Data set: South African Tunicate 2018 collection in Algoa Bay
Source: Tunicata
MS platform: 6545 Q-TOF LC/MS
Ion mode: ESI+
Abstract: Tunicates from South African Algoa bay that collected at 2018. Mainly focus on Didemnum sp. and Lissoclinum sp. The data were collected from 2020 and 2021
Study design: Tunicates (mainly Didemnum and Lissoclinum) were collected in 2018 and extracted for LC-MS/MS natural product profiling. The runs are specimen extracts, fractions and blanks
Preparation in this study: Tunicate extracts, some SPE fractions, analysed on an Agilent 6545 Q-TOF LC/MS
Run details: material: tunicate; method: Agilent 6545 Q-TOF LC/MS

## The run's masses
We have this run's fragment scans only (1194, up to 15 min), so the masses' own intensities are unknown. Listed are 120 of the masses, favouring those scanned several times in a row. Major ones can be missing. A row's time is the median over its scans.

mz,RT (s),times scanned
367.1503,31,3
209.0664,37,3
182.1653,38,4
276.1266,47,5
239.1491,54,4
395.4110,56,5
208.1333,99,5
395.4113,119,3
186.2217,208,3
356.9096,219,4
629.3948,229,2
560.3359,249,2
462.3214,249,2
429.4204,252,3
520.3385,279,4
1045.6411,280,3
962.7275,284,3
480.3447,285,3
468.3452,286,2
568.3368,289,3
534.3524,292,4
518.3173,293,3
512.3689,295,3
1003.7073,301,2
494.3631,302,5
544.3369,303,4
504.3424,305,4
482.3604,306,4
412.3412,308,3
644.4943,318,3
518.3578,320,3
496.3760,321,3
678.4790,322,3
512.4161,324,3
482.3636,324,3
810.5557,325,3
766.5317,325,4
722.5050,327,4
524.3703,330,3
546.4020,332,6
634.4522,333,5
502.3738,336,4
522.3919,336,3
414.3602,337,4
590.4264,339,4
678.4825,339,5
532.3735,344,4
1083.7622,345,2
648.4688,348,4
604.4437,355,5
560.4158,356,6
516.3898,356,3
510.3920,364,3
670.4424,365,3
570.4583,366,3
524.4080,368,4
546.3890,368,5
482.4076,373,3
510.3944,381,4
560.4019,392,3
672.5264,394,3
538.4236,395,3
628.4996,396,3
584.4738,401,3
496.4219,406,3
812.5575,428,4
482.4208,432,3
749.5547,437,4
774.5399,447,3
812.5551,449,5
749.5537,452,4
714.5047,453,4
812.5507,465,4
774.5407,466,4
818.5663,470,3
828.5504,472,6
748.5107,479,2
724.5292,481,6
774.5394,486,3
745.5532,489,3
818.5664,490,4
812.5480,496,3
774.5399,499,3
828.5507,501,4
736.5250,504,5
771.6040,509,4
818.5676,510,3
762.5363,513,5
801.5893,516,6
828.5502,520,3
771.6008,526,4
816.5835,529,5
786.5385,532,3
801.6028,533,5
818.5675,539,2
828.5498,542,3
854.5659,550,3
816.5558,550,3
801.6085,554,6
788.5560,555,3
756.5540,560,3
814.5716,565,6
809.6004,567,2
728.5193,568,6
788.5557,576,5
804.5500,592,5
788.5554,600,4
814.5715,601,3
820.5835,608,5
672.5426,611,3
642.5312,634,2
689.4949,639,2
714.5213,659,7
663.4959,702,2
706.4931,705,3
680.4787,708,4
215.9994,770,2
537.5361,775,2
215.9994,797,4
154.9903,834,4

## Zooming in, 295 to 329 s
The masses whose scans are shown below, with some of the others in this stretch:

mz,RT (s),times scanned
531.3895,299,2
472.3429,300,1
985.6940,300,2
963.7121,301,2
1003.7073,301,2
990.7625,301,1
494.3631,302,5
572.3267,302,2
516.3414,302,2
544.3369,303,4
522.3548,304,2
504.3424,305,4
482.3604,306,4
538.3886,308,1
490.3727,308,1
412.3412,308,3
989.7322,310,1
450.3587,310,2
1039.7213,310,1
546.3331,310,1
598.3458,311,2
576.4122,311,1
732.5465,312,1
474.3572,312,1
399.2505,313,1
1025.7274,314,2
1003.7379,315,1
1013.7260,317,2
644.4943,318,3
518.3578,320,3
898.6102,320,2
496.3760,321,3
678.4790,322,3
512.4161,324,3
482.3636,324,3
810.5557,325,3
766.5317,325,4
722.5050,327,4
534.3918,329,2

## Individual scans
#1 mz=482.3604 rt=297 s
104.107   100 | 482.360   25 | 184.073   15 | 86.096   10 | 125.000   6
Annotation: Probably LPC O-16:0, C24H52NO6P, as [M+H]+. Estimated probability 0.84.
Annotated peaks: 482.360 = C24H53NO6P+ (precursor); 125.000 = C2H6O4P+; 104.107 = C5H14NO+; 86.096 = C5H12N+

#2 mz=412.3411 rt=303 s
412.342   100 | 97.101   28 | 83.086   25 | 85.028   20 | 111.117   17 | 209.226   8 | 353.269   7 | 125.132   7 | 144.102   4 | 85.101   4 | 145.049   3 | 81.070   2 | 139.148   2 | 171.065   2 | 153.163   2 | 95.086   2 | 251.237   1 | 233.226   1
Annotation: [M+H]+ of CAR 17:1, C24H45NO4 (rule-based lipid annotation).
Annotated peaks: 412.342 = C24H46NO4+ (precursor); 353.269 = C21H37O4+ (C3H9N lost); 251.237 = C17H31O+; 209.226 = C15H29+; 171.065 = C8H11O4+; 153.163 = C11H21+; 145.049 = C6H9O4+; 144.102 = C7H14NO2+; 139.148 = C10H19+; 125.132 = C9H17+; 111.117 = C8H15+; 97.101 = C7H13+; 95.086 = C7H11+; 85.101 = C6H13+; 85.028 = C4H5O2+; 83.086 = C6H11+; 81.070 = C6H9+

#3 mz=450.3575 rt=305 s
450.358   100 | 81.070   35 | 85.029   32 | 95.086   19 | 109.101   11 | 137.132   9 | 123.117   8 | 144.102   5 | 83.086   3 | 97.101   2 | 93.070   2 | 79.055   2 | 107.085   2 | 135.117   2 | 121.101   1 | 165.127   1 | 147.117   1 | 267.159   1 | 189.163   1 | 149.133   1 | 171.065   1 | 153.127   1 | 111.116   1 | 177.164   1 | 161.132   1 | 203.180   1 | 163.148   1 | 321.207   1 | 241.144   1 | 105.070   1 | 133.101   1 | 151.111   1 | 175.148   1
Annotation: The ion is C27H48NO4+. Estimated probability 1.00.
Annotated peaks: 450.358 = C27H48NO4+ (precursor); 144.102 = C7H14NO2+; 137.132 = C10H17+; 135.117 = C10H15+; 123.117 = C9H15+; 121.101 = C9H13+; 109.101 = C8H13+; 107.085 = C8H11+; 97.101 = C7H13+; 95.086 = C7H11+; 93.070 = C7H9+; 85.029 = C4H5O2+; 83.086 = C6H11+; 81.070 = C6H9+; 79.055 = C6H7+

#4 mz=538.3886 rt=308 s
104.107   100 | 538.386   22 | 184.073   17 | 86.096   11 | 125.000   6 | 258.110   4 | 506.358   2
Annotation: Probably LPC 19:0, C27H56NO7P, as [M+H]+. Estimated probability 0.75.
Annotated peaks: 538.386 = C27H57NO7P+ (precursor); 258.110 = C8H21NO6P+; 125.000 = C2H6O4P+; 104.107 = C5H14NO+; 86.096 = C5H12N+

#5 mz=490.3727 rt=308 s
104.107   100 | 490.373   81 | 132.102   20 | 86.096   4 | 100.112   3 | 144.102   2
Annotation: Likely LDGCC 16:0, CCCCCCCCCCCCCCCC(=O)OCC(O)COC(OCC[N+](C)(C)C)C(=O)[O-] or a close isomer (C26H51NO7, [M+H]+). Estimated probability 0.84.
Annotated peaks: 490.373 = C26H52NO7+ (precursor); 132.102 = C6H14NO2+; 104.107 = C5H14NO+; 86.096 = C5H12N+

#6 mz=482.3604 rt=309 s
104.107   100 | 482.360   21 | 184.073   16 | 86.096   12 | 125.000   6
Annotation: Probably LPC O-16:0, C24H52NO6P, as [M+H]+. Estimated probability 0.84.
Annotated peaks: 482.360 = C24H53NO6P+ (precursor); 125.000 = C2H6O4P+; 104.107 = C5H14NO+; 86.096 = C5H12N+

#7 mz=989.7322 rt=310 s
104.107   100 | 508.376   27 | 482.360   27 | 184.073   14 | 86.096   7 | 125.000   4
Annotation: Fragments with one fitting formula: 104.107 C5H14NO+, 86.096 C5H12N+. Often a marker: 104.107 (choline); isomers are possible. No confident formula. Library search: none.

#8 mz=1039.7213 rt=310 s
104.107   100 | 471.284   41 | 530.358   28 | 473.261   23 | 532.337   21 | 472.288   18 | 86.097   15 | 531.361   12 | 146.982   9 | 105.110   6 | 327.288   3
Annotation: Fragments with one fitting formula: 104.107 C5H14NO+, 86.097 C5H12N+. Often a marker: 104.107 (choline), 86.097 (leucine or isoleucine immonium); isomers are possible. No confident formula. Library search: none.

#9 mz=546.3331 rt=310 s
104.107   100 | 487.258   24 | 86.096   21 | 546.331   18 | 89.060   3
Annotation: Tentatively the lipid LPC 18:1 (C26H52NO7P, [M+Na]+). What was isolated is the M+2 isotope of that ion. Estimated probability 0.59.

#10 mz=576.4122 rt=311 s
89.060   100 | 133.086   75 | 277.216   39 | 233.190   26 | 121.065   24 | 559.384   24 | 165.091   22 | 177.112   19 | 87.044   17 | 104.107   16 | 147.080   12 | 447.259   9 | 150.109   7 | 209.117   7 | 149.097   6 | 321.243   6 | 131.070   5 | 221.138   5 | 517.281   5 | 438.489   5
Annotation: The ion is C30H58NO9+. Estimated probability 1.00.
Annotated peaks: 559.384 = C30H55O9+ (NH3 lost); 447.259 = C22H39O9+; 277.216 = C18H29O2+; 233.190 = C16H25O+; 221.138 = C10H21O5+; 209.117 = C12H17O3+; 177.112 = C8H17O4+; 165.091 = C10H13O2+; 149.097 = C10H13O+; 147.080 = C10H11O+; 133.086 = C6H13O3+; 131.070 = C6H11O3+; 121.065 = C8H9O+; 89.060 = C4H9O2+; 87.044 = C4H7O2+

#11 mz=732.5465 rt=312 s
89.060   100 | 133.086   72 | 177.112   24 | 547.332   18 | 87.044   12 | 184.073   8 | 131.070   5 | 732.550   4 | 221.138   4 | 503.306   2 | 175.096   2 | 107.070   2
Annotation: Tentatively CCCCCCCCCCCCOCCOCCOCCOCCOCCOCCOCCOCCOCCOCCOCCOCCO or a related isomer (C36H74O13, [M+NH4]+). Estimated probability 0.58.
Annotated peaks: 732.550 = C36H78NO13+ (precursor); 547.332 = C24H51O13+; 221.138 = C10H21O5+; 177.112 = C8H17O4+; 133.086 = C6H13O3+; 131.070 = C6H11O3+; 89.060 = C4H9O2+; 87.044 = C4H7O2+

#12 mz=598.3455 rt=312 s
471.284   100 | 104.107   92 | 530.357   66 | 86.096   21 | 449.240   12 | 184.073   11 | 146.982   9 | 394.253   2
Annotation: Fragments with one fitting formula: 104.107 C5H14NO+, 86.096 C5H12N+. Often a marker: 104.107 (choline); isomers are possible. No confident formula. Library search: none.

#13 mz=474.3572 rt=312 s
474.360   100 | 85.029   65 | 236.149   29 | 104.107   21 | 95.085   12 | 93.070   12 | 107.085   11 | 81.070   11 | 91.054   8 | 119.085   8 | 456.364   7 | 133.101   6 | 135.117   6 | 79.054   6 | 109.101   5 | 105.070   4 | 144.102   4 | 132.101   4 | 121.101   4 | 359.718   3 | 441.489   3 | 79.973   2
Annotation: The ion is C29H48NO4+. Estimated probability 0.96.
Annotated peaks: 474.360 = C29H48NO4+ (precursor); 144.102 = C7H14NO2+; 135.117 = C10H15+; 133.101 = C10H13+; 132.101 = C6H14NO2+; 121.101 = C9H13+; 119.085 = C9H11+; 109.101 = C8H13+; 107.085 = C8H11+; 105.070 = C8H9+; 104.107 = C5H14NO+; 95.085 = C7H11+; 93.070 = C7H9+; 91.054 = C7H7+; 85.029 = C4H5O2+; 81.070 = C6H9+; 79.054 = C6H7+

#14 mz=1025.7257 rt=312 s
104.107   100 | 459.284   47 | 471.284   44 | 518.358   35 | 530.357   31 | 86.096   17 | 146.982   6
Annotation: Fragments with one fitting formula: 104.107 C5H14NO+, 86.096 C5H12N+. Often a marker: 104.107 (choline), 86.096 (leucine or isoleucine immonium); isomers are possible. No confident formula. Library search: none.

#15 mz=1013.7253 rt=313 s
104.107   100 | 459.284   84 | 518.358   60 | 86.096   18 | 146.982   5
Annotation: Tentatively the lipid LPC O-17:0 (C25H54NO6P, [2M+Na]+). This ion alone may not settle the call. Estimated probability 0.69.
Annotated peaks: 104.107 = C5H14NO+; 86.096 = C5H12N+

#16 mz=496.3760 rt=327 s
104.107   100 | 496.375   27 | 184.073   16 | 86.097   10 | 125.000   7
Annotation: This mass peaks at the same time as that of scan 15, and the two masses fit one molecule, C25H54NO6P, as [2M+Na]+ there and [M+H]+ here. Probably LPC O-17:0, C25H54NO6P, as [M+H]+. Estimated probability 0.80.
Annotated peaks: 496.375 = C25H55NO6P+ (precursor); 125.000 = C2H6O4P+; 104.107 = C5H14NO+; 86.097 = C5H12N+

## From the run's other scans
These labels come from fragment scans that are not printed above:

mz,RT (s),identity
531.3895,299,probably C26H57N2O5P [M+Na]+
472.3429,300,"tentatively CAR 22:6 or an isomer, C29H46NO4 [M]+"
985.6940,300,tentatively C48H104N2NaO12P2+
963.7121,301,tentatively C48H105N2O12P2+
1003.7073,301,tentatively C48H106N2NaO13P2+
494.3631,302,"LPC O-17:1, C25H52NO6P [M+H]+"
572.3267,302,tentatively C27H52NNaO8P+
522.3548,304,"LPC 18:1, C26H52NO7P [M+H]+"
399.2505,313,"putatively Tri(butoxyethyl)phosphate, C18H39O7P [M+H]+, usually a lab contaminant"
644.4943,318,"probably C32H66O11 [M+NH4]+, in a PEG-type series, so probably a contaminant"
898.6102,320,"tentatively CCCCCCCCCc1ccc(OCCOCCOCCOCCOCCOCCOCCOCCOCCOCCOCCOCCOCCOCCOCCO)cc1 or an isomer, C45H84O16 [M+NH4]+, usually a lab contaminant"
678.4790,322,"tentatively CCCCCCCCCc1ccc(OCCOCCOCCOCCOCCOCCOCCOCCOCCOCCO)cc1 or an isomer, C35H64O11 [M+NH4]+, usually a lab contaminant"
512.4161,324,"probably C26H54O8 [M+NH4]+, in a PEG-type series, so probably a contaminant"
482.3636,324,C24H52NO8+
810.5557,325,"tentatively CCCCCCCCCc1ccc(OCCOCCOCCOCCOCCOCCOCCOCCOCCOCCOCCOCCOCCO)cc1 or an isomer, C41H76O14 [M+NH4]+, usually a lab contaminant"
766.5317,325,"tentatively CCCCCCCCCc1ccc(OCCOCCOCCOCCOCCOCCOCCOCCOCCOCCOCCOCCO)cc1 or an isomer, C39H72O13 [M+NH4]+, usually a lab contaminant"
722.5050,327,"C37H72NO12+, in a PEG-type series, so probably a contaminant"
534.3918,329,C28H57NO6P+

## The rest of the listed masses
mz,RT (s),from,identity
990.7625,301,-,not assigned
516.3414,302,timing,probably [M+Na]+ of the molecule that gives 494.3631 (LPC O-17:1)
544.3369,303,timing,probably [M+Na]+ of the molecule that gives 522.3548 (LPC 18:1)
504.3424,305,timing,probably [M+Na]+ of the molecule that gives 482.3604 (likely LPC O-16:0)
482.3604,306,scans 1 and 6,"likely LPC O-16:0, C24H52NO6P [M+H]+"
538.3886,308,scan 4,"likely LPC 19:0, C27H56NO7P [M+H]+"
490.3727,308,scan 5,"likely LDGCC 16:0 or an isomer, C26H51NO7 [M+H]+"
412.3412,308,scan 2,"CAR 17:1, C24H45NO4 [M+H]+"
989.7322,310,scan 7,not assigned
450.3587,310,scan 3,C27H48NO4+
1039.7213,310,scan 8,not assigned
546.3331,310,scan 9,perhaps an isotope peak of C26H52NNaO7P+
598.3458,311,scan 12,not assigned
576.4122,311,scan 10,C30H58NO9+
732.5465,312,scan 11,"tentatively CCCCCCCCCCCCOCCOCCOCCOCCOCCOCCOCCOCCOCCOCCOCCOCCO or an isomer, C36H74O13 [M+NH4]+, usually a lab contaminant"
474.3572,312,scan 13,C29H48NO4+
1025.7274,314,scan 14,not assigned
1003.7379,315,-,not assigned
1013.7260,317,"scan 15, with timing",probably [2M+Na]+ of the molecule that gives 496.3760 (likely LPC O-17:0)
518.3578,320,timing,probably [M+Na]+ of the molecule that gives 496.3760 (likely LPC O-17:0)
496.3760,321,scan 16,"likely LPC O-17:0, C25H54NO6P [M+H]+"

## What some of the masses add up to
- At 302 s, 2 masses probably come from one molecule, LPC O-17:1 (C25H52NO6P): 494.3631 [M+H]+ and 516.3414 [M+Na]+.
- At 304 s, 2 masses probably come from one molecule, LPC 18:1 (C26H52NO7P): 522.3548 [M+H]+ and 544.3369 [M+Na]+.
- At 306 s, 2 masses probably come from one molecule, likely LPC O-16:0 (C24H52NO6P): 482.3604 [M+H]+ and 504.3424 [M+Na]+.
- At 321 s, 3 masses probably come from one molecule, likely LPC O-17:0 (C25H54NO6P): 496.3760 [M+H]+, 518.3578 [M+Na]+ and 1013.7260 [2M+Na]+.